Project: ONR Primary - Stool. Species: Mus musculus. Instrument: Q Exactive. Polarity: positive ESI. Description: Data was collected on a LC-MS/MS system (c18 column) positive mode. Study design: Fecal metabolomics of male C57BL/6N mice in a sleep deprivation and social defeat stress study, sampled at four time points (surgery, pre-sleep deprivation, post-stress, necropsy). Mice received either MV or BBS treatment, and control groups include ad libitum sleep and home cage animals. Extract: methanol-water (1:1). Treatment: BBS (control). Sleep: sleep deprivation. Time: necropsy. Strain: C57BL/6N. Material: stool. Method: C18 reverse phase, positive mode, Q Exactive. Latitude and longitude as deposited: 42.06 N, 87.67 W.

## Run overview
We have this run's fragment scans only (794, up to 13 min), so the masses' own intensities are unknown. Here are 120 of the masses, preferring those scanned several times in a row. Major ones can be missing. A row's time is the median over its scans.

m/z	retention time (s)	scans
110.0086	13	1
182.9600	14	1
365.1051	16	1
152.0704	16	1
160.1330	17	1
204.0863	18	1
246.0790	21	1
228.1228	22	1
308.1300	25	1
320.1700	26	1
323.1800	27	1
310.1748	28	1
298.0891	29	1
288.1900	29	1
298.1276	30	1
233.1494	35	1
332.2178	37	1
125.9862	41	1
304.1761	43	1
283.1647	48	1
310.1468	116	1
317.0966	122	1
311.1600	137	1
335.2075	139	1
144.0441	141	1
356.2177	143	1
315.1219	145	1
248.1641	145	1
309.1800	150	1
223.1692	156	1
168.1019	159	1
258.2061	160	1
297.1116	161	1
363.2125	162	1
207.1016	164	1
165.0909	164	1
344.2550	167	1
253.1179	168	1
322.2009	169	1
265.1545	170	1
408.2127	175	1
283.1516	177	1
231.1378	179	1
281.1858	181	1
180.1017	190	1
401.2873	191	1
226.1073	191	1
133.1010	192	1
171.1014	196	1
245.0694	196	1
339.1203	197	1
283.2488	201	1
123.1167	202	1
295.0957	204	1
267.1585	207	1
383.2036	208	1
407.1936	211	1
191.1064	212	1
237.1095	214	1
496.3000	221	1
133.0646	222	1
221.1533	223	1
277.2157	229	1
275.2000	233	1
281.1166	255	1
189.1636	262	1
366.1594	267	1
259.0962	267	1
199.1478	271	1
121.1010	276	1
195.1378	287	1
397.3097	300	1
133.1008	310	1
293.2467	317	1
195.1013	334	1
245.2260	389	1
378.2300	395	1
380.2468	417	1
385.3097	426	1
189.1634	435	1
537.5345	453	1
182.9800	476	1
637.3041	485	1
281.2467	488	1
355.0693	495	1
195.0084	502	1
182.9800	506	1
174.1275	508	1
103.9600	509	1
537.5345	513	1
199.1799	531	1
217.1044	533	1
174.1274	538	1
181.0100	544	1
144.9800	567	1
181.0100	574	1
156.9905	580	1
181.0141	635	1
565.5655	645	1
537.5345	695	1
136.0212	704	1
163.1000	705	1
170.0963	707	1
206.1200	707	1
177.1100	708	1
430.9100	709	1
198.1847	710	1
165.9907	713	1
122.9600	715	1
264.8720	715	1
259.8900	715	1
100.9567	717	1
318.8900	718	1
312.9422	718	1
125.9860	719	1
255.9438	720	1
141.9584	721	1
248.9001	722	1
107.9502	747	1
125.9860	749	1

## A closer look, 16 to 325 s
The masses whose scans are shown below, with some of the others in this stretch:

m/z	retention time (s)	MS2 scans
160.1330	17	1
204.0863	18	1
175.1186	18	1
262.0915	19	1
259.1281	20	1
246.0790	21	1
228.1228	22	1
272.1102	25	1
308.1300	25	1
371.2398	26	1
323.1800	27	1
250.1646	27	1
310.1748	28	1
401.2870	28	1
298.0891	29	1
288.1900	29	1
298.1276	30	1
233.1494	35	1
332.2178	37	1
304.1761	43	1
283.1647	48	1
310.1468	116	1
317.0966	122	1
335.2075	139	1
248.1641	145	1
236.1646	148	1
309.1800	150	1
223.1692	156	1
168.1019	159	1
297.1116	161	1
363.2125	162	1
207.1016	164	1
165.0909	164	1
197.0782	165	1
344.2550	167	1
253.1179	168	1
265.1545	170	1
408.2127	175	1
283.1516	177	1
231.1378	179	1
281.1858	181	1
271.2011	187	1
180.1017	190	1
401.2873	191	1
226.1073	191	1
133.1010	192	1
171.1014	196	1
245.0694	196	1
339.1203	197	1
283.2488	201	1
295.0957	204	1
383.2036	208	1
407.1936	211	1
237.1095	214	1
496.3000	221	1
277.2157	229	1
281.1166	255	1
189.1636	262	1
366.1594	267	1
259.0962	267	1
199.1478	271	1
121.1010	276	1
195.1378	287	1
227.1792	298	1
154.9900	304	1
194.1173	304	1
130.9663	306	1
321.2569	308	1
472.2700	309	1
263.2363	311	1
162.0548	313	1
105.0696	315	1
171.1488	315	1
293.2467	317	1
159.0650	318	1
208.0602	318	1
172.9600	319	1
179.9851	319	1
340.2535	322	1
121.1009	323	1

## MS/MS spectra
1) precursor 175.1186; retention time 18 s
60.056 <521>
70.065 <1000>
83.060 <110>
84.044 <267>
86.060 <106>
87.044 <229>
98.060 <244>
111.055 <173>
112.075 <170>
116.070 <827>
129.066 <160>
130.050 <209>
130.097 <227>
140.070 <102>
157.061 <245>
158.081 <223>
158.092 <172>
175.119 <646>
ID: Composition C6H15N4O2+; not identified further. Class: Carboxylic acids and derivatives.
Peaks:
  175.119: precursor
  158.092: C6H12N3O2+
  130.097: C5H12N3O+
  129.066: C5H9N2O2+
  116.070: C5H10NO2+
  111.055: C5H7N2O+
  98.060: C5H8NO+
  87.044: C4H7O2+
  86.060: C4H8NO+
  84.044: C4H6NO+
  83.060: C4H7N2+
  70.065: C4H8N+

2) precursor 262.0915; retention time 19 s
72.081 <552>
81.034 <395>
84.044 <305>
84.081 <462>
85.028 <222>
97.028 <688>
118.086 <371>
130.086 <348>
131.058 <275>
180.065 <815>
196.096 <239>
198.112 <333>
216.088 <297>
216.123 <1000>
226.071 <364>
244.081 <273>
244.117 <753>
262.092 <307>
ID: Composition C10H16NO7+; not identified further.
Peaks:
  262.092: precursor
  244.081: C10H14NO6+
  226.071: C10H12NO5+
  180.065: C9H10NO3+
  130.086: C6H12NO2+
  118.086: C5H12NO2+
  97.028: C5H5O2+
  85.028: C4H5O2+
  84.081: C5H10N+
  84.044: C4H6NO+
  81.034: C5H5O+
  72.081: C4H10N+

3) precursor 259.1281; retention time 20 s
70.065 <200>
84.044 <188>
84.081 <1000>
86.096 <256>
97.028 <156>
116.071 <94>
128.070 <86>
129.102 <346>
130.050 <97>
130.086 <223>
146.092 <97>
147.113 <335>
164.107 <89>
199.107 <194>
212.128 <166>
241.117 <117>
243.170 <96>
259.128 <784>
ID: C11H19N2O5+; most likely C11H18N2O5 as [M+H]+. No structure assigned. Class: Carboxylic acids and derivatives.
Candidates for C11H18N2O5 [M+H]+, with the chance of each:
  NCCCCC(NC(=O)C=CCC(=O)O)C(=O)O (in silico) 0.07
  2-amino-6-(3-carboxybut-2-enoylamino)hexanoic acid, CC(=CC(=O)NCCCCC(N)C(=O)O)C(=O)O 0.04
  none of these 0.89
Peaks:
  259.128: precursor
  241.117: C11H17N2O4+
  199.107: C9H15N2O3+
  164.107: C10H14NO+
  147.113: C6H15N2O2+
  130.086: C6H12NO2+
  130.050: C5H8NO3+
  129.102: C6H13N2O+
  128.070: C6H10NO2+
  116.071: C5H10NO2+
  97.028: C5H5O2+
  86.096: C5H12N+
  84.081: C5H10N+
  84.044: C4H6NO+
  70.065: C4H8N+

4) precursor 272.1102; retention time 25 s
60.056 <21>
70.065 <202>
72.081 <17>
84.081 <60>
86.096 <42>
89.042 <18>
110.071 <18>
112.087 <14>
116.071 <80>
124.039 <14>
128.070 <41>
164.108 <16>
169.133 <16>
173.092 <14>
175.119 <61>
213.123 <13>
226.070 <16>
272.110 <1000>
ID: Composition C10H19NNaO6+; not identified further. This ion alone may not settle the call.
Peaks:
  272.110: precursor
  128.070: C6H10NO2+
  124.039: C6H6NO2+
  116.071: C5H10NO2+
  86.096: C5H12N+
  84.081: C5H10N+
  72.081: C4H10N+
  70.065: C4H8N+

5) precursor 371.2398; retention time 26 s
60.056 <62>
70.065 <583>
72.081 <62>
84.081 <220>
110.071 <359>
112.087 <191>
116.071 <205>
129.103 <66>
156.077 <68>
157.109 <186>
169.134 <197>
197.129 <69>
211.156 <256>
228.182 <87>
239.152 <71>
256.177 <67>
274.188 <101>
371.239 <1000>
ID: Small ions: 129.103 C6H13N2O+, 116.071 C5H10NO2+, 110.071 C5H8N3+, 84.081 C5H10N+, 72.081 C4H10N+, 70.065 C4H8N+. Commonly read as 110.071 (histidine immonium), 84.081 (lysine or pipecolate immonium), 70.065 (proline immonium), though other structures fit. Tentative formulas, best first: C16H31N6O4+, score 0.16. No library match.

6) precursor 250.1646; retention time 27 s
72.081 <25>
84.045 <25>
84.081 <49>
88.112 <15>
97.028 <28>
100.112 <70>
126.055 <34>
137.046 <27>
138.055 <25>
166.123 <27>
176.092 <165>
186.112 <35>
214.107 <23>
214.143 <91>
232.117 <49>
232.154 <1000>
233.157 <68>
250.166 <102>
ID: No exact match. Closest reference: *NC(C=O)C(O)C(O)C(O)CO with * = one 10:1 alkyl chain ([M+H]+ 318.2275), shifted by -68.0626 (-C5H8). Formula C11H23NO5, [M+H]+. The scaffold is a hypothesis.
Peaks:
  250.166: precursor
  232.154: C11H22NO4+
  214.143: C11H20NO3+
  176.092: C7H14NO4+
  166.123: C10H16NO+
  100.112: C6H14N+
  88.112: C5H14N+
  84.045: C4H6NO+

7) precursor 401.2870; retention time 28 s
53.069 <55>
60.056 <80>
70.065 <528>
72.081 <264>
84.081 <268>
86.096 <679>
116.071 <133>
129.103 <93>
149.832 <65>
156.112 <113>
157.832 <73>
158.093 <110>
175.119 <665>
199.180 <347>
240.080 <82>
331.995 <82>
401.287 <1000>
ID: isoleucylleucylarginine, CCC(C)C(N)C(=O)NC(CC(C)C)C(=O)NC(CCCN=C(N)N)C(=O)O or a close isomer (C18H36N6O4, [M+H]+). Class: Polypeptides.
Peaks:
  401.287: precursor
  199.180: C11H23N2O+
  175.119: C6H15N4O2+
  158.093: C6H12N3O2+
  156.112: C7H14N3O+
  129.103: C6H13N2O+
  116.071: C5H10NO2+
  86.096: C5H12N+
  84.081: C5H10N+
  72.081: C4H10N+
  70.065: C4H8N+

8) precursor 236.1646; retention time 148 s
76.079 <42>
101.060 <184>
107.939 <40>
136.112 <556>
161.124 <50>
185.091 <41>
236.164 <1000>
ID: Best ion formula, uncertain: C14H22NO2+.
Peaks:
  236.164: precursor
  136.112: C9H14N+
  101.060: C5H9O2+

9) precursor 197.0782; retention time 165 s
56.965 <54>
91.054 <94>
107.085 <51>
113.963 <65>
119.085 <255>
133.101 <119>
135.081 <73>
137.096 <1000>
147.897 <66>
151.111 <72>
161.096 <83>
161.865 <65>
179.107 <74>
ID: Best ion formula, uncertain: C8H14NaO4+. This ion alone may not settle the call. Some main peaks are unassigned, so the spectrum may be mixed.

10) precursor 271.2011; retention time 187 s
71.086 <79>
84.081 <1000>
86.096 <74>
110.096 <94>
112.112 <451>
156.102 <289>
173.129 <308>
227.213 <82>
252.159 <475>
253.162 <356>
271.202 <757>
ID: C14H27N2O3+; most likely C14H26N2O3 as [M+H]+. No structure assigned. Class: Carboxylic acids and derivatives.
Peaks:
  271.202: precursor
  173.129: C8H17N2O2+
  156.102: C8H14NO2+
  112.112: C7H14N+
  110.096: C7H12N+
  86.096: C5H12N+
  84.081: C5H10N+
  71.086: C5H11+

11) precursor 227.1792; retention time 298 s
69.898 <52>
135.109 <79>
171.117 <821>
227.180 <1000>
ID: Best ion formula, uncertain: C17H23+.
Peaks:
  227.180: precursor
  171.117: C13H15+

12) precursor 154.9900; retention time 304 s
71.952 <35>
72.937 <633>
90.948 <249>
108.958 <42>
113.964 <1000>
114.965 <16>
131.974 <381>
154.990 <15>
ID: Likely inorganic or metal-containing ion.

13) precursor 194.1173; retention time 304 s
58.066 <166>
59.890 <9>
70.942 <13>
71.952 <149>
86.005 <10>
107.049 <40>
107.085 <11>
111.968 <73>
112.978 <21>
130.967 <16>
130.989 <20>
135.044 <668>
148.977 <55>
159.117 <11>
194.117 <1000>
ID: C11H16NO2+; most likely C11H16NO2 as [M]+. No structure assigned.
Candidates for C11H16NO2 [M]+, with the chance of each:
  (4-carboxyphenyl)methyl-trimethylazanium, C[N+](C)(C)Cc1ccc(C(=O)O)cc1 0.48
  (3-carboxyphenyl)methyl-trimethylazanium, C[N+](C)(C)Cc1cccc(C(=O)O)c1 0.03
  none of these 0.49
Peaks:
  194.117: precursor
  135.044: C8H7O2+
  107.049: C7H7O+
  58.066: C3H8N+

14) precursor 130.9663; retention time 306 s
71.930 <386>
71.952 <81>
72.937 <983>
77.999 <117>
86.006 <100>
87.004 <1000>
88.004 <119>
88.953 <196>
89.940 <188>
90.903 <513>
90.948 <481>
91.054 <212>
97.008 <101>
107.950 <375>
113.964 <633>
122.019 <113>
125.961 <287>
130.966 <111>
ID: Likely inorganic or metal-containing ion.

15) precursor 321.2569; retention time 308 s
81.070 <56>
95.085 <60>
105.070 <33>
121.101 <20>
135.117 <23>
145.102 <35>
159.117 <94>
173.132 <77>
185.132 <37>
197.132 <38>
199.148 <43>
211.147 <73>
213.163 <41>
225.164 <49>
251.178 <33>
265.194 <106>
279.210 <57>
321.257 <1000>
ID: Best ion formula, uncertain: C24H33+. A better scan would help confirm this.
Candidates for C24H36O2 [M+H-2H2O]+, with the chance of each:
  CC12CCC(O)CC1=CC(O)C1C2CCC2(C)C(C3=CCCC3)CCC12 0.26
  CC#CC(C)(O)C1CCC2C3CC=C4CC(O)CCC4(C)C3CCC21C 0.05
  CC12CCC(C3=CCCC3)CC1=CC(O)C1C2CCC2(C)C(O)CCC12 0.05
  C=CCC1(O)CC2C3CC=C4CC(O)CCC4(C)C3CCC2(C)C1=CC 0.03
  none of these 0.61
Peaks:
  321.257: precursor
  279.210: C21H27+
  265.194: C20H25+
  251.178: C19H23+
  225.164: C17H21+
  213.163: C16H21+
  211.147: C16H19+
  199.148: C15H19+
  197.132: C15H17+
  185.132: C14H17+
  173.132: C13H17+
  159.117: C12H15+
  145.102: C11H13+
  135.117: C10H15+
  121.101: C9H13+
  105.070: C8H9+
  95.085: C7H11+
  81.070: C6H9+

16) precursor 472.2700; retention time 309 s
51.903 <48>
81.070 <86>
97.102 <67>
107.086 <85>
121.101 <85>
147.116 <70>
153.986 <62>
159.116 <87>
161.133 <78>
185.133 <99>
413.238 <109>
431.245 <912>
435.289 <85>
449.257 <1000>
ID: Small ions: 159.116 C12H15+, 147.116 C11H15+, 121.101 C9H13+, 107.086 C8H11+, 97.102 C7H13+, 81.070 C6H9+. Formula: undetermined. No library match.

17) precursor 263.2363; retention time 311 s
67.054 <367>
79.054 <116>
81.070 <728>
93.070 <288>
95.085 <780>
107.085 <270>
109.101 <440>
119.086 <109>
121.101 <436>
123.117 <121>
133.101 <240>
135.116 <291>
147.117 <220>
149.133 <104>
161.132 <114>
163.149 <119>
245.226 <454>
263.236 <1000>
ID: Composition C18H31O+; not identified further. Class: Fatty Acyls.
Peaks:
  263.236: precursor
  245.226: C18H29+
  163.149: C12H19+
  161.132: C12H17+
  149.133: C11H17+
  147.117: C11H15+
  135.116: C10H15+
  133.101: C10H13+
  123.117: C9H15+
  121.101: C9H13+
  119.086: C9H11+
  109.101: C8H13+
  107.085: C8H11+
  95.085: C7H11+
  93.070: C7H9+
  81.070: C6H9+
  79.054: C6H7+
  67.054: C5H7+

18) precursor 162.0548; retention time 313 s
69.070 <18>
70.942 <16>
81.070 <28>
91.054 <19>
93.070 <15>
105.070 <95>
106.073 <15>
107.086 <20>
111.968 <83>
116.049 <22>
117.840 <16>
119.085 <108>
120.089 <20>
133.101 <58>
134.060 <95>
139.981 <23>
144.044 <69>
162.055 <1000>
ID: C9H8NO2+; most likely C9H7NO2 as [M+H]+. No structure assigned.

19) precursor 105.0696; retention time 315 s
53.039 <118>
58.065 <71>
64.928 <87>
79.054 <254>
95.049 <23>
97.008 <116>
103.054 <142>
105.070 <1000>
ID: Composition C8H9+; not identified further.

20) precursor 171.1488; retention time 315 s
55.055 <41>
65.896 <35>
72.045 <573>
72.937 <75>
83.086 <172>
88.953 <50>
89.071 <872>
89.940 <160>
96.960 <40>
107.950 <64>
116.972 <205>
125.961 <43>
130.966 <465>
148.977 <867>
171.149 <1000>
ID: [M+H]+ of C9H18N2O; best candidate, uncertain: 3-Cyclohexyl-1,1-dimethylurea, CN(C)C(=O)NC1CCCCC1.

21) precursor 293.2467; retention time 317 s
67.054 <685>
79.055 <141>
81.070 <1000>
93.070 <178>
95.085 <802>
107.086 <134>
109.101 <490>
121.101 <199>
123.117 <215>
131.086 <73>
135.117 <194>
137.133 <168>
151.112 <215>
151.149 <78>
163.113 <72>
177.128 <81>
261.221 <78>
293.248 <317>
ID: A weak lead: FA 18:3 methyl ester, C19H32O2, [M+H]+.
Peaks:
  293.248: precursor
  261.221: C18H29O+
  177.128: C12H17O+
  151.149: C11H19+
  151.112: C10H15O+
  137.133: C10H17+
  135.117: C10H15+
  131.086: C10H11+
  123.117: C9H15+
  121.101: C9H13+
  109.101: C8H13+
  107.086: C8H11+
  95.085: C7H11+
  93.070: C7H9+
  81.070: C6H9+
  79.055: C6H7+
  67.054: C5H7+

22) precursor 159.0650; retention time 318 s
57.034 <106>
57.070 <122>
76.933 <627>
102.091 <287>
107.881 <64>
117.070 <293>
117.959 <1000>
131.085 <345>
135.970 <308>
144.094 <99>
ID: Likely inorganic or metal-containing ion. A better scan would help confirm this.

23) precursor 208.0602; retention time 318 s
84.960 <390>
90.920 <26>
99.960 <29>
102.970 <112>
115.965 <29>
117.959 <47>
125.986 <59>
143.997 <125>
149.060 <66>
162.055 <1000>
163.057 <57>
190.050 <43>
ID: C10H10NO4+; most likely C10H9NO4 as [M+H]+. No structure assigned. A better scan would help confirm this.
Candidates for C10H9NO4 [M+H]+, with the chance of each:
  2-(6-hydroxy-2-oxo-1,3-dihydroindol-3-yl)acetic acid, O=C(O)CC1C(=O)Nc2cc(O)ccc21 0.08
  2-(7-hydroxy-2-oxo-1,3-dihydroindol-3-yl)acetic acid, O=C(O)CC1C(=O)Nc2c(O)cccc21 0.05
  2-(5-hydroxy-2-oxo-1,3-dihydroindol-3-yl)acetic acid, O=C(O)CC1C(=O)Nc2ccc(O)cc21 (in silico) 0.04
  2-(5,6-dihydroxy-1H-indol-3-yl)acetic acid, O=C(O)Cc1c[nH]c2cc(O)c(O)cc12 0.03
  none of these 0.80
Peaks:
  190.050: C10H8NO3+
  162.055: C9H8NO2+
  149.060: C9H9O2+

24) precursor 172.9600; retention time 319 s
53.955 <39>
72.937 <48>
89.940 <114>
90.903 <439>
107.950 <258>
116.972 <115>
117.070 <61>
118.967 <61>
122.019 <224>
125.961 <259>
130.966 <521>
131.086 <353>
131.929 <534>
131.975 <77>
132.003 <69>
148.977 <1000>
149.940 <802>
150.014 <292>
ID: Likely inorganic or metal-containing ion.

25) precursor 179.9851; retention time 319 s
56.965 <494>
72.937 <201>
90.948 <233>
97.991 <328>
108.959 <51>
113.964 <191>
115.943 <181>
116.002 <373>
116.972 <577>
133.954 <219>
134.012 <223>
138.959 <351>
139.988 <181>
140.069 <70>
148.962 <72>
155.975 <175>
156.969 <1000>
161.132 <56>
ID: Reads as iron adduct ion (FeC5H6N3O+).

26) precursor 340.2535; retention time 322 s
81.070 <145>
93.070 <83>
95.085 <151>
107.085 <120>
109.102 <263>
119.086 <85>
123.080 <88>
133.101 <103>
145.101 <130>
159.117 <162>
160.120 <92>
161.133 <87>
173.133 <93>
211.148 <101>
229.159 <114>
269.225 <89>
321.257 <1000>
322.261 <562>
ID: Best ion formula, uncertain: C18H36NaO4+. The selected precursor is its M+1 isotope peak.

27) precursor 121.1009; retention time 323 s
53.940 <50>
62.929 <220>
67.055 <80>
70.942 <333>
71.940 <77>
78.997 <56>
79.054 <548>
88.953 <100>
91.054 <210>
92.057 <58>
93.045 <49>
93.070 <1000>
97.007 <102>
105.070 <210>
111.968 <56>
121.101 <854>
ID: Composition C9H13+; not identified further. A better scan would help confirm this.
Peaks:
  121.101: precursor
  105.070: C8H9+
  93.070: C7H9+
  91.054: C7H7+
  79.054: C6H7+
  67.055: C5H7+

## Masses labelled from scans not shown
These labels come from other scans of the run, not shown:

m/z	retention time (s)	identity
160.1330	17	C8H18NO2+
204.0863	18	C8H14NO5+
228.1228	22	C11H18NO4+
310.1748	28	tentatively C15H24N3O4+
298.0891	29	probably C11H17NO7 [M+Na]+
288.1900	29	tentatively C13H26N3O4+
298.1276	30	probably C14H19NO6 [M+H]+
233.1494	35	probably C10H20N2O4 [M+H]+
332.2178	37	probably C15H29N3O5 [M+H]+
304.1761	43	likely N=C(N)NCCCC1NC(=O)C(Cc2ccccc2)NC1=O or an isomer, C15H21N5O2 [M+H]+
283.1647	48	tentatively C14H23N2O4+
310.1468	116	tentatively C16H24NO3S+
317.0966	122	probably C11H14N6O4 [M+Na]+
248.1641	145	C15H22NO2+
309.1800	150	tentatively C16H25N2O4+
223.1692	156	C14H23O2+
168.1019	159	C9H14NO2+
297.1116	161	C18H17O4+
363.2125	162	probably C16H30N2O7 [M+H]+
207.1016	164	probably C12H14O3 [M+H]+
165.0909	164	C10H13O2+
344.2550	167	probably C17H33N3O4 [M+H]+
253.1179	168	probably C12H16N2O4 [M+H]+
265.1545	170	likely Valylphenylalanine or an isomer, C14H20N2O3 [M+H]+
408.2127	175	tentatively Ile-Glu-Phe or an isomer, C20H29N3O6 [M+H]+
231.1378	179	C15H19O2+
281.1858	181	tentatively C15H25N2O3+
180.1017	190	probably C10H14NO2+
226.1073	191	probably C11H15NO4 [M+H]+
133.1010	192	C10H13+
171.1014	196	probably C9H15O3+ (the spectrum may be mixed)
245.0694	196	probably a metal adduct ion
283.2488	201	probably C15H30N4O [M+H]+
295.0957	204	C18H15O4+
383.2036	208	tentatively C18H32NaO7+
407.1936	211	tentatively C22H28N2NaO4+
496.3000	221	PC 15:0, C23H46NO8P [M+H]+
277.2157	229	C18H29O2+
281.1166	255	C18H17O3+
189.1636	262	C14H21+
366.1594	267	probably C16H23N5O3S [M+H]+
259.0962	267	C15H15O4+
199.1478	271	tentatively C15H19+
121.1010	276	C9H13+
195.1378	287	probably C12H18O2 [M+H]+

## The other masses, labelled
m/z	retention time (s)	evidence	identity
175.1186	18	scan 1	C6H15N4O2+
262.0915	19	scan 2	C10H16NO7+
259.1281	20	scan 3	probably C11H18N2O5 [M+H]+
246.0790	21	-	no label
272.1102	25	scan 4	probably C10H19NNaO6+
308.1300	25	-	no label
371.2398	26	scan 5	no label
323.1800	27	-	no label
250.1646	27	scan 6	probably C11H23NO5 [M+H]+
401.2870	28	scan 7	isoleucylleucylarginine or an isomer, C18H36N6O4 [M+H]+
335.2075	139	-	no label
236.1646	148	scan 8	tentatively C14H22NO2+
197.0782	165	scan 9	tentatively C8H14NaO4+ (the spectrum may be mixed)
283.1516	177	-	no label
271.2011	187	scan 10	probably C14H26N2O3 [M+H]+
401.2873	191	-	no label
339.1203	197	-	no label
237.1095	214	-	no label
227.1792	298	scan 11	tentatively C17H23+
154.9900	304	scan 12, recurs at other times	probably an inorganic or metal-containing ion (perhaps background, or a peak's tail)
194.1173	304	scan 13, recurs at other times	probably C11H16NO2 [M]+ (perhaps background, or a peak's tail)
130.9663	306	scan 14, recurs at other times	probably an inorganic or metal-containing ion (perhaps background, or a peak's tail)
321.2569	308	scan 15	tentatively C24H33+
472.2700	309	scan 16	no label
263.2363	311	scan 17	C18H31O+
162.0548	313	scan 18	probably C9H7NO2 [M+H]+
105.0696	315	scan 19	probably C8H9+
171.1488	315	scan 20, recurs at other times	tentatively 3-Cyclohexyl-1,1-dimethylurea, C9H18N2O [M+H]+ (perhaps background, or a peak's tail)
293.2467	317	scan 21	tentatively FA 18:3 methyl ester, C19H32O2 [M+H]+
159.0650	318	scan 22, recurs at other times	probably an inorganic or metal-containing ion (perhaps background, or a peak's tail)
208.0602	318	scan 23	probably C10H9NO4 [M+H]+
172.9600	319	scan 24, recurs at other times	probably an inorganic or metal-containing ion (perhaps background, or a peak's tail)
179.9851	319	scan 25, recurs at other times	probably an iron adduct ion (perhaps background, or a peak's tail)
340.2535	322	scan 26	perhaps an isotope peak of C18H36NaO4+
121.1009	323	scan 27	probably C9H13+